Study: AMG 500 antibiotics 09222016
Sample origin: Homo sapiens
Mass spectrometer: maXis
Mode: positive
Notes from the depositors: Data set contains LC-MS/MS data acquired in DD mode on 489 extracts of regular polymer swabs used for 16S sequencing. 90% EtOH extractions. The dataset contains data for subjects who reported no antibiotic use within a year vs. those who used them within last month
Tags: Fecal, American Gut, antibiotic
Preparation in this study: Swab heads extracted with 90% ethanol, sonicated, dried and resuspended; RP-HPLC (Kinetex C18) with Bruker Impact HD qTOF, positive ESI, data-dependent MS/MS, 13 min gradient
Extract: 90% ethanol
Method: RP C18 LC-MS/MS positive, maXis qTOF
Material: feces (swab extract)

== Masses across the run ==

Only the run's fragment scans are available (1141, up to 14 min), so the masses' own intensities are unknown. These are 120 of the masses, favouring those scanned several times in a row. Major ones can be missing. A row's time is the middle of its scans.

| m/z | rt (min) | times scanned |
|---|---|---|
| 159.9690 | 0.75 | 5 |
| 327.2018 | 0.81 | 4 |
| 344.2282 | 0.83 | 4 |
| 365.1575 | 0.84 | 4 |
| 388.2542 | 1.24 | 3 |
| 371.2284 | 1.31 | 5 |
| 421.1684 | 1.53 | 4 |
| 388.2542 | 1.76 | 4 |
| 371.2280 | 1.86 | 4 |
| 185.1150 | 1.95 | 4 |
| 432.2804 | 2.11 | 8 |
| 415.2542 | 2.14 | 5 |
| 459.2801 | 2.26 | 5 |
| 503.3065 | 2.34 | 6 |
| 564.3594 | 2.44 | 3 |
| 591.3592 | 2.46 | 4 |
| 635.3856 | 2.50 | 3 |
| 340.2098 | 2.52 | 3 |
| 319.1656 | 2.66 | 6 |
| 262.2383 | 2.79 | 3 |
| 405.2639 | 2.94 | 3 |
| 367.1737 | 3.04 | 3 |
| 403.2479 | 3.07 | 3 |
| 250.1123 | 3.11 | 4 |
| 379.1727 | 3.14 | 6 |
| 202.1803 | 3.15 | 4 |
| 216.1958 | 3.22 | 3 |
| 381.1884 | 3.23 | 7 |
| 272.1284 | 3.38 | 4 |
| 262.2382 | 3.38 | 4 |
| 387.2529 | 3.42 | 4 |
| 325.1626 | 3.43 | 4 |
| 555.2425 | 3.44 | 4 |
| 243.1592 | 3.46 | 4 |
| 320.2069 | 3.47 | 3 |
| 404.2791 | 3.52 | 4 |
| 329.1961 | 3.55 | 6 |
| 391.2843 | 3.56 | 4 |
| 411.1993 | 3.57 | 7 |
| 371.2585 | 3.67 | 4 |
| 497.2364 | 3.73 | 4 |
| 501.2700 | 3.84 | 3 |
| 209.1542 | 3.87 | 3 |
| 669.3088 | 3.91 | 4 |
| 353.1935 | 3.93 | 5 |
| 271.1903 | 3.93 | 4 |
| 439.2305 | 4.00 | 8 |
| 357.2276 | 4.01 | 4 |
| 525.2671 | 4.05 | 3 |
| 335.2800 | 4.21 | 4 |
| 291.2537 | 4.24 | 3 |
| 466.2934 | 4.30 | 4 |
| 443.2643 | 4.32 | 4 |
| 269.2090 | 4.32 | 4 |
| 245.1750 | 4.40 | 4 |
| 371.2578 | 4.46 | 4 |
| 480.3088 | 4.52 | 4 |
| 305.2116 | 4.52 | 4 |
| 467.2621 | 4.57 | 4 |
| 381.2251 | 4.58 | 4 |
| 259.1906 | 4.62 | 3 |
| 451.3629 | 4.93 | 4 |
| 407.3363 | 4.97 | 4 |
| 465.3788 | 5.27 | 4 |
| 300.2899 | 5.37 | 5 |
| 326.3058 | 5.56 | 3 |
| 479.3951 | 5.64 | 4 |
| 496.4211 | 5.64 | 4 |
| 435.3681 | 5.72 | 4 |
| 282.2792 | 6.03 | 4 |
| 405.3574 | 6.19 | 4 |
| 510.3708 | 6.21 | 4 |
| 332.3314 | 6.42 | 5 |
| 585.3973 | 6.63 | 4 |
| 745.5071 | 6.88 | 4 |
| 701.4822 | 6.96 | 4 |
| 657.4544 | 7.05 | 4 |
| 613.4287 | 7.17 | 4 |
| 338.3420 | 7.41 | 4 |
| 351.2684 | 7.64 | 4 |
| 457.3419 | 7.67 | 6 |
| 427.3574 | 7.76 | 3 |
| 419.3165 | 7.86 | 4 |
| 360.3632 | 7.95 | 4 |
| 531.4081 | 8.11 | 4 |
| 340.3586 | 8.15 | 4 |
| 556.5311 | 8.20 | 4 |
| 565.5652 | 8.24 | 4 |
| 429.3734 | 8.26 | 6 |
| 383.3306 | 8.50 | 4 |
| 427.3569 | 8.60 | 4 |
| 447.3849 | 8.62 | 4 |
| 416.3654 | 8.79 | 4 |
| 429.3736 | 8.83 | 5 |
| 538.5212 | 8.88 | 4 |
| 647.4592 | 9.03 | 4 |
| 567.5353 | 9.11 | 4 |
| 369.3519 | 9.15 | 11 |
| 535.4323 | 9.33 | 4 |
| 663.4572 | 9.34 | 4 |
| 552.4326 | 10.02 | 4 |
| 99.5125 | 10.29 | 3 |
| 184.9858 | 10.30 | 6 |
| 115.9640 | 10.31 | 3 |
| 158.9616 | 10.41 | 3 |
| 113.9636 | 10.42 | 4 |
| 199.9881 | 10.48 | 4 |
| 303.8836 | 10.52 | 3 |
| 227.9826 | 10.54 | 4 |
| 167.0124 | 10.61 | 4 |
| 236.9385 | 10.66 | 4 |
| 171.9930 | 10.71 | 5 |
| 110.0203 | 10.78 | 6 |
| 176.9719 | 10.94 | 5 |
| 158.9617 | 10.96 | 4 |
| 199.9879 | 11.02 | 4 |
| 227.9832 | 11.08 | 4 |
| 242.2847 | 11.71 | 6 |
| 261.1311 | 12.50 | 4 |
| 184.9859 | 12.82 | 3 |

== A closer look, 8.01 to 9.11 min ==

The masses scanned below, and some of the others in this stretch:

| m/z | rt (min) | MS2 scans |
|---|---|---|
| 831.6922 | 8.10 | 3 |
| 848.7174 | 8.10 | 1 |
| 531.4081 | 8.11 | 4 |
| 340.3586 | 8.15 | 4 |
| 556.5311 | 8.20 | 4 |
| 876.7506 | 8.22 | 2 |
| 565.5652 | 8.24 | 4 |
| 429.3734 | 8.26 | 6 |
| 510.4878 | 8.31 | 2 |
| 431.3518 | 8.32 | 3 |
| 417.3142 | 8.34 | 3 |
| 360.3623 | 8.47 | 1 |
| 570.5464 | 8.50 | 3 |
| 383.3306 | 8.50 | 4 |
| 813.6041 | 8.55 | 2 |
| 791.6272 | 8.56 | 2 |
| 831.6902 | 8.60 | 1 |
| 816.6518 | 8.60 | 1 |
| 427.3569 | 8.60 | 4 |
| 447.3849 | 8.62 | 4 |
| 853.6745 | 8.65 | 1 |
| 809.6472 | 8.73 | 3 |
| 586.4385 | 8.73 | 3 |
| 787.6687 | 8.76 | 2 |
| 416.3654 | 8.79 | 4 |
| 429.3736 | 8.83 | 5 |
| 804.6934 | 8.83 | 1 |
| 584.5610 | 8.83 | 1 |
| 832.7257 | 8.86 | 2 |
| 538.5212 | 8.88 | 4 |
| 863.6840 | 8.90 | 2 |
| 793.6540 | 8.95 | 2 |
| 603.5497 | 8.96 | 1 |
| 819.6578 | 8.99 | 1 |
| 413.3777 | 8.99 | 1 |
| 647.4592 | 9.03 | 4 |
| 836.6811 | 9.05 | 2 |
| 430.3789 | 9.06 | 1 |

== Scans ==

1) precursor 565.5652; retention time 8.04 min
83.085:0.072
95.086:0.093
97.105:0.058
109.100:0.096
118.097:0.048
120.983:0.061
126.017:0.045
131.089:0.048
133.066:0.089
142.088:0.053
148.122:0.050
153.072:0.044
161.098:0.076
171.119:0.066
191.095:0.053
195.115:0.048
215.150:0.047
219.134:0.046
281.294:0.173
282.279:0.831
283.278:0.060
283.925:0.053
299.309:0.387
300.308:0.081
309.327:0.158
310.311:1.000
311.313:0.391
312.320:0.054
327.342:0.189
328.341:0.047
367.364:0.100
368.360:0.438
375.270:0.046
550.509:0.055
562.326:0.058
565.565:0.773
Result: Tentatively N-[2-(hexadecanoylamino)ethyl]octadecanamide, CCCCCCCCCCCCCCCCCC(=O)NCCNC(=O)CCCCCCCCCCCCCCC or a related isomer (C36H72N2O2, [M+H]+). A better scan would help confirm this. Estimated probability 0.69.
Fragment ions:
  83.085 C6H11+
  95.086 C7H11+
  281.294 C18H37N2+
  282.279 C18H36NO+
  309.327 C20H41N2+
  310.311 C20H40NO+
  565.565 C36H73N2O2+ (precursor)

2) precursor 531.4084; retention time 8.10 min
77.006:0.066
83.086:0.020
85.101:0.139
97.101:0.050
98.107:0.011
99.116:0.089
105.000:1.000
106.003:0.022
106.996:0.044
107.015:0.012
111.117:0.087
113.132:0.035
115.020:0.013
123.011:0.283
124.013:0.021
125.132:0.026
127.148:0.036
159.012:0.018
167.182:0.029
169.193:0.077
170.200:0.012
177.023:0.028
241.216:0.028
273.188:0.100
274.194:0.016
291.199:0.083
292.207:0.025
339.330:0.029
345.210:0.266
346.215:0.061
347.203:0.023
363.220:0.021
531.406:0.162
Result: [M+H]+ of C30H58O5S; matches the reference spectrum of C(C)CCCC(O)CCCCCCOC(=O)CCSCCC(=O)OCCCCCCCCCCCC. Branching and double-bond position are not determined by this spectrum.
Fragment ions:
  77.006 C2H5OS+
  83.086 C6H11+
  85.101 C6H13+
  97.101 C7H13+
  99.116 C7H15+
  105.000 C3H5O2S+
  111.117 C8H15+
  113.132 C8H17+
  123.011 C3H7O3S+
  125.132 C9H17+
  127.148 C9H19+
  177.023 C6H9O4S+
  241.216 C15H29O2+
  273.188 C15H29O2S+
  291.199 C15H31O3S+
  345.210 C18H33O4S+
  363.220 C18H35O5S+
  531.406 C30H59O5S+ (precursor)

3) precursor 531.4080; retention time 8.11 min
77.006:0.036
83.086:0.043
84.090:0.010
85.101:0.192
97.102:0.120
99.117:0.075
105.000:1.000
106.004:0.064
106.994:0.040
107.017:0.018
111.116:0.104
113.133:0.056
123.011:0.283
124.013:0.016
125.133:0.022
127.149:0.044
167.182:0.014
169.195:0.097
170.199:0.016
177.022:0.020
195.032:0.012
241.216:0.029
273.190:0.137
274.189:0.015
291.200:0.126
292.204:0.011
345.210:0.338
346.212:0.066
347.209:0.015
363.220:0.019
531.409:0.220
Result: [M+H]+ of C30H58O5S; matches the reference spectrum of CCCCCCCCCCCCOC(=O)CCSCCC(=O)OCCCCCCC(O)CCCCC. Branching and double-bond position are not determined by this spectrum.
Fragment ions:
  77.006 C2H5OS+
  83.086 C6H11+
  85.101 C6H13+
  97.102 C7H13+
  99.117 C7H15+
  105.000 C3H5O2S+
  111.116 C8H15+
  113.133 C8H17+
  123.011 C3H7O3S+
  125.133 C9H17+
  127.149 C9H19+
  169.195 C12H25+
  177.022 C6H9O4S+
  241.216 C15H29O2+
  291.200 C15H31O3S+
  345.210 C18H33O4S+
  363.220 C18H35O5S+
  531.409 C30H59O5S+ (precursor)

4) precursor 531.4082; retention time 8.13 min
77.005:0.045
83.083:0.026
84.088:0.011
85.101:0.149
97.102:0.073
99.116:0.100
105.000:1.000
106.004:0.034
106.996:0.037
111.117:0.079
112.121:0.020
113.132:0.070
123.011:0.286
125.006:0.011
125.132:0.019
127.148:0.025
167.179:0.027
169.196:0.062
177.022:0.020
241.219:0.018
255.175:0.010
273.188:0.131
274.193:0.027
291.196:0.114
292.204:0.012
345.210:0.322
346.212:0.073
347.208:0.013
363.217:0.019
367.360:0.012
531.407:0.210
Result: C30H58O5S, [M+H]+, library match (level 2). SMILES C(CCCOC(=O)CCSCCC(=O)OCCCCCCCCCCCC)CCC(O)CCCCC The spectrum does not place double bonds or branches.
Fragment ions:
  77.005 C2H5OS+
  85.101 C6H13+
  97.102 C7H13+
  99.116 C7H15+
  105.000 C3H5O2S+
  111.117 C8H15+
  113.132 C8H17+
  123.011 C3H7O3S+
  125.132 C9H17+
  127.148 C9H19+
  167.179 C12H23+
  169.196 C12H25+
  177.022 C6H9O4S+
  273.188 C15H29O2S+
  291.196 C18H27O3+
  345.210 C18H33O4S+
  531.407 C30H59O5S+ (precursor)

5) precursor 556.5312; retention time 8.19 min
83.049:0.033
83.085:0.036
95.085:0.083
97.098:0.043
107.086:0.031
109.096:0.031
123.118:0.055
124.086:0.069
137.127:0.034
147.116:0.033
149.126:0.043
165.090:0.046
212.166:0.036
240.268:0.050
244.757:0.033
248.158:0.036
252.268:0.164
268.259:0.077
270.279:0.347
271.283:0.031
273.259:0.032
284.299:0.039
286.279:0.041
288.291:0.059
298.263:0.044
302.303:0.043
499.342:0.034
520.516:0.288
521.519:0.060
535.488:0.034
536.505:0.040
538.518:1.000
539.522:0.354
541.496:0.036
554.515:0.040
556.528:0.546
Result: Likely formula C34H69NO4 ([M+H]+, ion C34H70NO4+). Estimated probability 0.93. Likely class: Sphingolipids.
Fragment ions:
  95.085 C7H11+
  240.268 C16H34N+
  252.268 C17H34N+
  270.279 C17H36NO+
  288.291 C17H38NO2+
  538.518 C34H68NO3+
  556.528 C34H70NO4+ (precursor)

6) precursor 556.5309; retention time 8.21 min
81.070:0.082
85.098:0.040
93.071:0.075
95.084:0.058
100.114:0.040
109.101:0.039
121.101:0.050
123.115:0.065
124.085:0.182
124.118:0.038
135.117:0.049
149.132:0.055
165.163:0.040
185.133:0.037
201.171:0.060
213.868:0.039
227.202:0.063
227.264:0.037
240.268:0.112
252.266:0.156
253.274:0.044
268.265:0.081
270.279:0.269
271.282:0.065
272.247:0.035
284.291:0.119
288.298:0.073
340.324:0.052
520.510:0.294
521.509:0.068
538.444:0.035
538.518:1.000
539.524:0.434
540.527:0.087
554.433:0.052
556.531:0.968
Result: Likely formula C34H69NO4 ([M+H]+, ion C34H70NO4+). Estimated probability 0.94. Likely class: Sphingolipids.
Fragment ions:
  81.070 C6H9+
  121.101 C9H13+
  135.117 C10H15+
  149.132 C11H17+
  165.163 C12H21+
  227.202 C14H27O2+
  240.268 C16H34N+
  270.279 C17H36NO+
  520.510 C34H66NO2+
  538.518 C34H68NO3+
  556.531 C34H70NO4+ (precursor)

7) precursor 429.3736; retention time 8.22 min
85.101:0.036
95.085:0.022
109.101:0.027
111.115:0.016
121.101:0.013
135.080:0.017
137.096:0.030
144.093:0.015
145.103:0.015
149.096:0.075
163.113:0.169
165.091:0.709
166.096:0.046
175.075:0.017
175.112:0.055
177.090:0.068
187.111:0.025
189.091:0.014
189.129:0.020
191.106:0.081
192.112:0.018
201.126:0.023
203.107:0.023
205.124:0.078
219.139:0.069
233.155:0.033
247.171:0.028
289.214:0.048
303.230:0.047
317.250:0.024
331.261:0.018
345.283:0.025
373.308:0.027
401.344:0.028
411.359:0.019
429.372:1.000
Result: Ion formula C29H49O2+; adduct and structure open. Estimated probability 0.99.
Ranked candidates:
  12% Cc1c(C)c2c(c(C)c1O)C=CC(C)(CCCC(C)CCCC(C)CCCC(C)C)O2 as [M+H]+
  9% Tocopherylquinone, CC1=C(C)C(=O)C(CCC(C)(O)CCCC(C)CCCC(C)CCCC(C)C)=C(C)C1=O as [M+H-H2O]+
  4% Cc1c(C)c2c(c(C)c1O)CCC(C)(CCCC(C)CCCC(C)CCCC(C)(C)O)O2 as [M+H-H2O]+
  3% 13-hydroxy-alpha-tocopherol, Cc1c(C)c2c(c(C)c1O)CCC(C)(CCCC(C)CCCC(C)CCCC(C)CO)O2 as [M+H-H2O]+
  72% other
Fragment ions:
  85.101 C6H13+
  137.096 C9H13O+
  149.096 C10H13O+
  165.091 C10H13O2+
  175.112 C12H15O+
  177.090 C11H13O2+
  191.106 C12H15O2+
  219.139 C14H19O2+
  233.155 C15H21O2+
  303.230 C20H31O2+
  429.372 C29H49O2+ (precursor)

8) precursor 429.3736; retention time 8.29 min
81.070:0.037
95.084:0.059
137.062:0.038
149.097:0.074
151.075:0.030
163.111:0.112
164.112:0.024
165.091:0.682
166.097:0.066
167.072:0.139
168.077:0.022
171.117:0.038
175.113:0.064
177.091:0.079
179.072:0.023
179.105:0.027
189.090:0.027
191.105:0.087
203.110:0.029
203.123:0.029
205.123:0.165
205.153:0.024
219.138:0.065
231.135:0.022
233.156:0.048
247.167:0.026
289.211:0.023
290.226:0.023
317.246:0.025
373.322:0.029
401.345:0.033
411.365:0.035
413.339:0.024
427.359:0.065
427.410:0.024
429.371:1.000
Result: Ion formula C29H49O2+; adduct and structure open. Estimated probability 0.98.
Fragment ions:
  81.070 C6H9+
  149.097 C10H13O+
  151.075 C9H11O2+
  163.111 C11H15O+
  165.091 C10H13O2+
  171.117 C13H15+
  175.113 C12H15O+
  177.091 C11H13O2+
  191.105 C12H15O2+
  205.123 C13H17O2+
  219.138 C14H19O2+
  411.365 C29H47O+
  429.371 C29H49O2+ (precursor)

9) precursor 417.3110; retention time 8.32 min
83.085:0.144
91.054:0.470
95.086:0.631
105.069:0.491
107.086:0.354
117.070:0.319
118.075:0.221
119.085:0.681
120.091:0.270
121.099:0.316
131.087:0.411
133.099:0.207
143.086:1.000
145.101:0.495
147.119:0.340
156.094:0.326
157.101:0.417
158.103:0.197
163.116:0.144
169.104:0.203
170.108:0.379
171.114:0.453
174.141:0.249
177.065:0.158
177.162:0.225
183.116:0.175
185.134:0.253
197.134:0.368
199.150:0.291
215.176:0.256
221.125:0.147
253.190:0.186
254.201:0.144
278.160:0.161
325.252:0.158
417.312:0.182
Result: Small ions: 157.101 C12H13+, 145.101 C11H13+, 143.086 C11H11+, 119.085 C9H11+, 117.070 C9H9+, 107.086 C8H11+, 105.069 C8H9+, 95.086 C7H11+, 91.054 C7H7+, 83.085 C6H11+. Formula: undetermined. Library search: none.

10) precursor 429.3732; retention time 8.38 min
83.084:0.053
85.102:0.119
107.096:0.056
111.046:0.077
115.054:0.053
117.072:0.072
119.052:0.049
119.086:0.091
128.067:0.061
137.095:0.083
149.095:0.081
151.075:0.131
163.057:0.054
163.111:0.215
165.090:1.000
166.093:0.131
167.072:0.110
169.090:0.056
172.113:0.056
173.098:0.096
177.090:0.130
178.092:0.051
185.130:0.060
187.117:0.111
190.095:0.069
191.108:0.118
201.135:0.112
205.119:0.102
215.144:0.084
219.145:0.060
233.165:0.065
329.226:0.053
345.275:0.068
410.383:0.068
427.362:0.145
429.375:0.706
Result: Ion formula C29H49O2+; adduct and structure open. Estimated probability 0.97.
Fragment ions:
  115.054 C9H7+
  119.086 C9H11+
  149.095 C10H13O+
  151.075 C9H11O2+
  163.111 C11H15O+
  165.090 C10H13O2+
  177.090 C11H13O2+
  215.144 C15H19O+
  429.375 C29H49O2+ (precursor)

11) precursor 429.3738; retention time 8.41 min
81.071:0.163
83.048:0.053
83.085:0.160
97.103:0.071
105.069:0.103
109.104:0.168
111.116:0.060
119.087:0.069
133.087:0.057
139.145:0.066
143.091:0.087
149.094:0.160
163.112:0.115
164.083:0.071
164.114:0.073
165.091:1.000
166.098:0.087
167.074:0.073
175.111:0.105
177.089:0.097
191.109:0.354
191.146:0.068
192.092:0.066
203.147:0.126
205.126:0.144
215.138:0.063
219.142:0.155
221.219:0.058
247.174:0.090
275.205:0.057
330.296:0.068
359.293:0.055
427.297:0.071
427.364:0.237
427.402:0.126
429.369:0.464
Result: Ion formula C29H49O2+; adduct and structure open. Estimated probability 0.98.
Fragment ions:
  81.071 C6H9+
  83.048 C5H7O+
  83.085 C6H11+
  105.069 C8H9+
  111.116 C8H15+
  163.112 C11H15O+
  165.091 C10H13O2+
  175.111 C12H15O+
  359.293 C24H39O2+
  429.369 C29H49O2+ (precursor)

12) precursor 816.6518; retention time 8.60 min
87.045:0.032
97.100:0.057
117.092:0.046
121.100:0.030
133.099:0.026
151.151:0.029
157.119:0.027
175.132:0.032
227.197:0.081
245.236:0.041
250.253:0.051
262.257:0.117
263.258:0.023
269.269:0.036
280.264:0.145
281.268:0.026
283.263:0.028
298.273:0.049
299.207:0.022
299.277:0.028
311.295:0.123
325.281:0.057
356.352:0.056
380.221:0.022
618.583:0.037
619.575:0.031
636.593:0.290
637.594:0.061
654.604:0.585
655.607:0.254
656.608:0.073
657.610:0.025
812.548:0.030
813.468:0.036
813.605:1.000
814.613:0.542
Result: Tentative composition C46H90NO10+. Much of the strong signal is not assigned to this ion.

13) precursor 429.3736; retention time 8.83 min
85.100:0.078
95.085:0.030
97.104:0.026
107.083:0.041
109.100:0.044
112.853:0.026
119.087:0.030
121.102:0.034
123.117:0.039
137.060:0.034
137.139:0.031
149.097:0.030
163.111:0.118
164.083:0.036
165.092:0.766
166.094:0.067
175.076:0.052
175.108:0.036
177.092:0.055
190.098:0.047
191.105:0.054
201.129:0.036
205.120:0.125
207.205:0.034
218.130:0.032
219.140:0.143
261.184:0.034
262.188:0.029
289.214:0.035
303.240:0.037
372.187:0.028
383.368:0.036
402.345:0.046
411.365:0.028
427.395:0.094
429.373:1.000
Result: Ion formula C29H49O2+; adduct and structure open. Estimated probability 0.98.
Fragment ions:
  85.100 C6H13+
  109.100 C8H13+
  121.102 C9H13+
  123.117 C9H15+
  137.060 C8H9O2+
  163.111 C11H15O+
  165.092 C10H13O2+
  175.076 C11H11O2+
  261.184 C17H25O2+
  383.368 C28H47+
  429.373 C29H49O2+ (precursor)

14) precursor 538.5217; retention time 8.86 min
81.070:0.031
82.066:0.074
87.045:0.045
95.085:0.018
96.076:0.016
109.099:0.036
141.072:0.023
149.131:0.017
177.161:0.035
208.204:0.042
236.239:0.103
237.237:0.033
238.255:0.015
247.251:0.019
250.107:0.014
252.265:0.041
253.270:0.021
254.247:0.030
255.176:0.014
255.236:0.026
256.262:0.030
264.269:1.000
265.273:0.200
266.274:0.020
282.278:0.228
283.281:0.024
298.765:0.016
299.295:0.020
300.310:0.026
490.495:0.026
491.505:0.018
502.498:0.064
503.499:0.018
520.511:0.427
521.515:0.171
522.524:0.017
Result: Fragments are those of a ceramide. Mass fits Cer 18:1;O2/16:0, C34H67NO3, as [M+H]+.
Fragment ions:
  82.066 C5H8N+
  264.269 C18H34N+
  282.278 C18H36NO+
  502.498 C34H64NO+
  520.511 C34H66NO2+

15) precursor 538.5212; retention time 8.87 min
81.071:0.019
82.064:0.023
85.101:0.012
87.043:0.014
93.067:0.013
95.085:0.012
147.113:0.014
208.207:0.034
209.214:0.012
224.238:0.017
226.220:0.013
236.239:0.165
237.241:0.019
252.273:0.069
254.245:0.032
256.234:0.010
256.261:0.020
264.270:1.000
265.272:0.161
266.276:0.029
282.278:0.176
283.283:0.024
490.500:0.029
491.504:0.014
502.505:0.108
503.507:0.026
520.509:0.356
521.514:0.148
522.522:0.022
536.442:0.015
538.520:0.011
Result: The fragments point to ceramide: Cer 18:1;O2/16:0, C34H67NO3, [M+H]+.
Fragment ions:
  264.270 C18H34N+
  282.278 C18H36NO+
  520.509 C34H66NO2+
  538.520 C34H68NO3+ (precursor)

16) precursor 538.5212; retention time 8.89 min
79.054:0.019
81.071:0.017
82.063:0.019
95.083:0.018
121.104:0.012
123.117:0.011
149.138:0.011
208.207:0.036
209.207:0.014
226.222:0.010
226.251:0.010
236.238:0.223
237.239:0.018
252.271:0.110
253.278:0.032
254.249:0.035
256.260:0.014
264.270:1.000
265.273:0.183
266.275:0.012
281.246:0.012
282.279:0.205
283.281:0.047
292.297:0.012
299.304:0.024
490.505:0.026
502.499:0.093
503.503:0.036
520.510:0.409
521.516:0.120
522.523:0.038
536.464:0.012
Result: ceramide; Cer 18:1;O2/16:0; C34H67NO3; [M+H]+.
Fragment ions:
  236.238 C16H30N+
  264.270 C18H34N+
  282.279 C18H36NO+
  502.499 C34H64NO+
  520.510 C34H66NO2+

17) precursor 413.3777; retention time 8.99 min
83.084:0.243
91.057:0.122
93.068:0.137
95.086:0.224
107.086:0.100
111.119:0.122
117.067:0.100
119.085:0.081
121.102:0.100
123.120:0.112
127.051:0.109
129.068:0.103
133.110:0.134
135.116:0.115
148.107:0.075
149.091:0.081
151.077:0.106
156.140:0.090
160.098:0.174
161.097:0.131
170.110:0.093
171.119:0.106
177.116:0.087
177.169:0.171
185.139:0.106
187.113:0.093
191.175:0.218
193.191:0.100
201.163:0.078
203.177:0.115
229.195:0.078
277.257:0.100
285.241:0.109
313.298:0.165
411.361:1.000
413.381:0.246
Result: Ion formula C29H49O+; adduct and structure open.

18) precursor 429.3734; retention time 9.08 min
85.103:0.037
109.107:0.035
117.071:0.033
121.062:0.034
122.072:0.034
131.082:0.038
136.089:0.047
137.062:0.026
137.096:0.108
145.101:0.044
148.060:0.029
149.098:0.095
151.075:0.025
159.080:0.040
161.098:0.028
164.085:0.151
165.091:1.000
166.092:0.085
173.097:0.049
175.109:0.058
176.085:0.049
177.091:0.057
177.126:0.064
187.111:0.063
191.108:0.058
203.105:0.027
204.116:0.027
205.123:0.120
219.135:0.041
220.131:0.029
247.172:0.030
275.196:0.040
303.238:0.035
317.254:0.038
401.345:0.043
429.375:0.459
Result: Ion formula C29H49O2+; adduct and structure open. Estimated probability 0.98.
Fragment ions:
  137.096 C9H13O+
  145.101 C11H13+
  159.080 C11H11O+
  165.091 C10H13O2+
  173.097 C12H13O+
  177.091 C11H13O2+
  187.111 C13H15O+
  191.108 C12H15O2+
  205.123 C13H17O2+
  429.375 C29H49O2+ (precursor)

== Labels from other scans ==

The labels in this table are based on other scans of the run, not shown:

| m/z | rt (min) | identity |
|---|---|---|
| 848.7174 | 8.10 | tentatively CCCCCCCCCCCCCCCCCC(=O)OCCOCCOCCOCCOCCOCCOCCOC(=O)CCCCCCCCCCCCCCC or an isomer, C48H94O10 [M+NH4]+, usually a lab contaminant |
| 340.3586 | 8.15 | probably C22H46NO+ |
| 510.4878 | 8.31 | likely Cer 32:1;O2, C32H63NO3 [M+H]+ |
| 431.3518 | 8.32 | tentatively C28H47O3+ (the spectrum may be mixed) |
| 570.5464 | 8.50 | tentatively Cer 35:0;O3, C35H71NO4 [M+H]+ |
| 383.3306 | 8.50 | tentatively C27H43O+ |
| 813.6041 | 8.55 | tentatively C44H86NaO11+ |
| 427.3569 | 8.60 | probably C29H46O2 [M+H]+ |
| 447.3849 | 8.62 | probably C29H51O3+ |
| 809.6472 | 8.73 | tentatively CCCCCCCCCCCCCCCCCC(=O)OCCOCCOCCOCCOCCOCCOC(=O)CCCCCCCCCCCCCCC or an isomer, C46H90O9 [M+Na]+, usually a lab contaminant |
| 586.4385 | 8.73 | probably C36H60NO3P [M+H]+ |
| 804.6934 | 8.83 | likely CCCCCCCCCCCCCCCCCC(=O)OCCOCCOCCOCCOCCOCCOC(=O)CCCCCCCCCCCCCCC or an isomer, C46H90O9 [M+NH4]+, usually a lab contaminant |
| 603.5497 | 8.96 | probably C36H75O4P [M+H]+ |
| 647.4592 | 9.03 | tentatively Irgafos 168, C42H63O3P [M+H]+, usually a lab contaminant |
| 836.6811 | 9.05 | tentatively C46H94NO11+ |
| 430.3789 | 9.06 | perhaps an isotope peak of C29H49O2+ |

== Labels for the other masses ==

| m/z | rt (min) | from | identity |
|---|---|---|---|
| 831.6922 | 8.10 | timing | probably [M+H]+ of the molecule that gives 848.7174 (C48H94O10), usually a lab contaminant |
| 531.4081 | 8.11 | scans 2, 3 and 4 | putatively CCCCCCCCCCCCOC(=O)CCSCCC(=O)OCCCCCCC(O)CCCCC or an isomer, C30H58O5S [M+H]+, usually a lab contaminant |
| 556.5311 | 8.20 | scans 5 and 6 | probably C34H69NO4 [M+H]+ |
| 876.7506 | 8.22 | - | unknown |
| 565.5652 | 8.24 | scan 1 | tentatively N-[2-(hexadecanoylamino)ethyl]octadecanamide or an isomer, C36H72N2O2 [M+H]+, usually a lab contaminant |
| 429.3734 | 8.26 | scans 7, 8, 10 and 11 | C29H49O2+ |
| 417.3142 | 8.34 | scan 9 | unknown |
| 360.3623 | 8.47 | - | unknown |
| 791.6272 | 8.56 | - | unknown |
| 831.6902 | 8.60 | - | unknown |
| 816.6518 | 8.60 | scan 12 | tentatively C46H90NO10+ (the spectrum may be mixed) |
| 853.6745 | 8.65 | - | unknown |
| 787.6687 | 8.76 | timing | probably [M+H]+ of the molecule that gives 804.6934 (C46H90O9), usually a lab contaminant |
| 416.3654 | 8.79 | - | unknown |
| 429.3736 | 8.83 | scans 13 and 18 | C29H49O2+ |
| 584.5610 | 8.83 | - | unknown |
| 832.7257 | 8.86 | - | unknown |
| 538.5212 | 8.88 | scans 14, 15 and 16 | Cer 18:1;O2/16:0, C34H67NO3 [M+H]+ |
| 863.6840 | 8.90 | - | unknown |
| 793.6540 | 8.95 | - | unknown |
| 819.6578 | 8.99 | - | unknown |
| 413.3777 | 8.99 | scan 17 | probably C29H49O+ |

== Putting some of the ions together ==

- At 8.10 min, 2 masses probably come from one molecule, tentatively CCCCCCCCCCCCCCCCCC(=O)OCCOCCOCCOCCOCCOCCOCCOC(=O)CCCCCCCCCCCCCCC or an isomer (C48H94O10), usually a lab contaminant: 848.7174 [M+NH4]+ and 831.6922 [M+H]+.
- At 8.83 min, 2 masses probably come from one molecule, likely CCCCCCCCCCCCCCCCCC(=O)OCCOCCOCCOCCOCCOCCOC(=O)CCCCCCCCCCCCCCC or an isomer (C46H90O9), usually a lab contaminant: 804.6934 [M+NH4]+ and 787.6687 [M+H]+.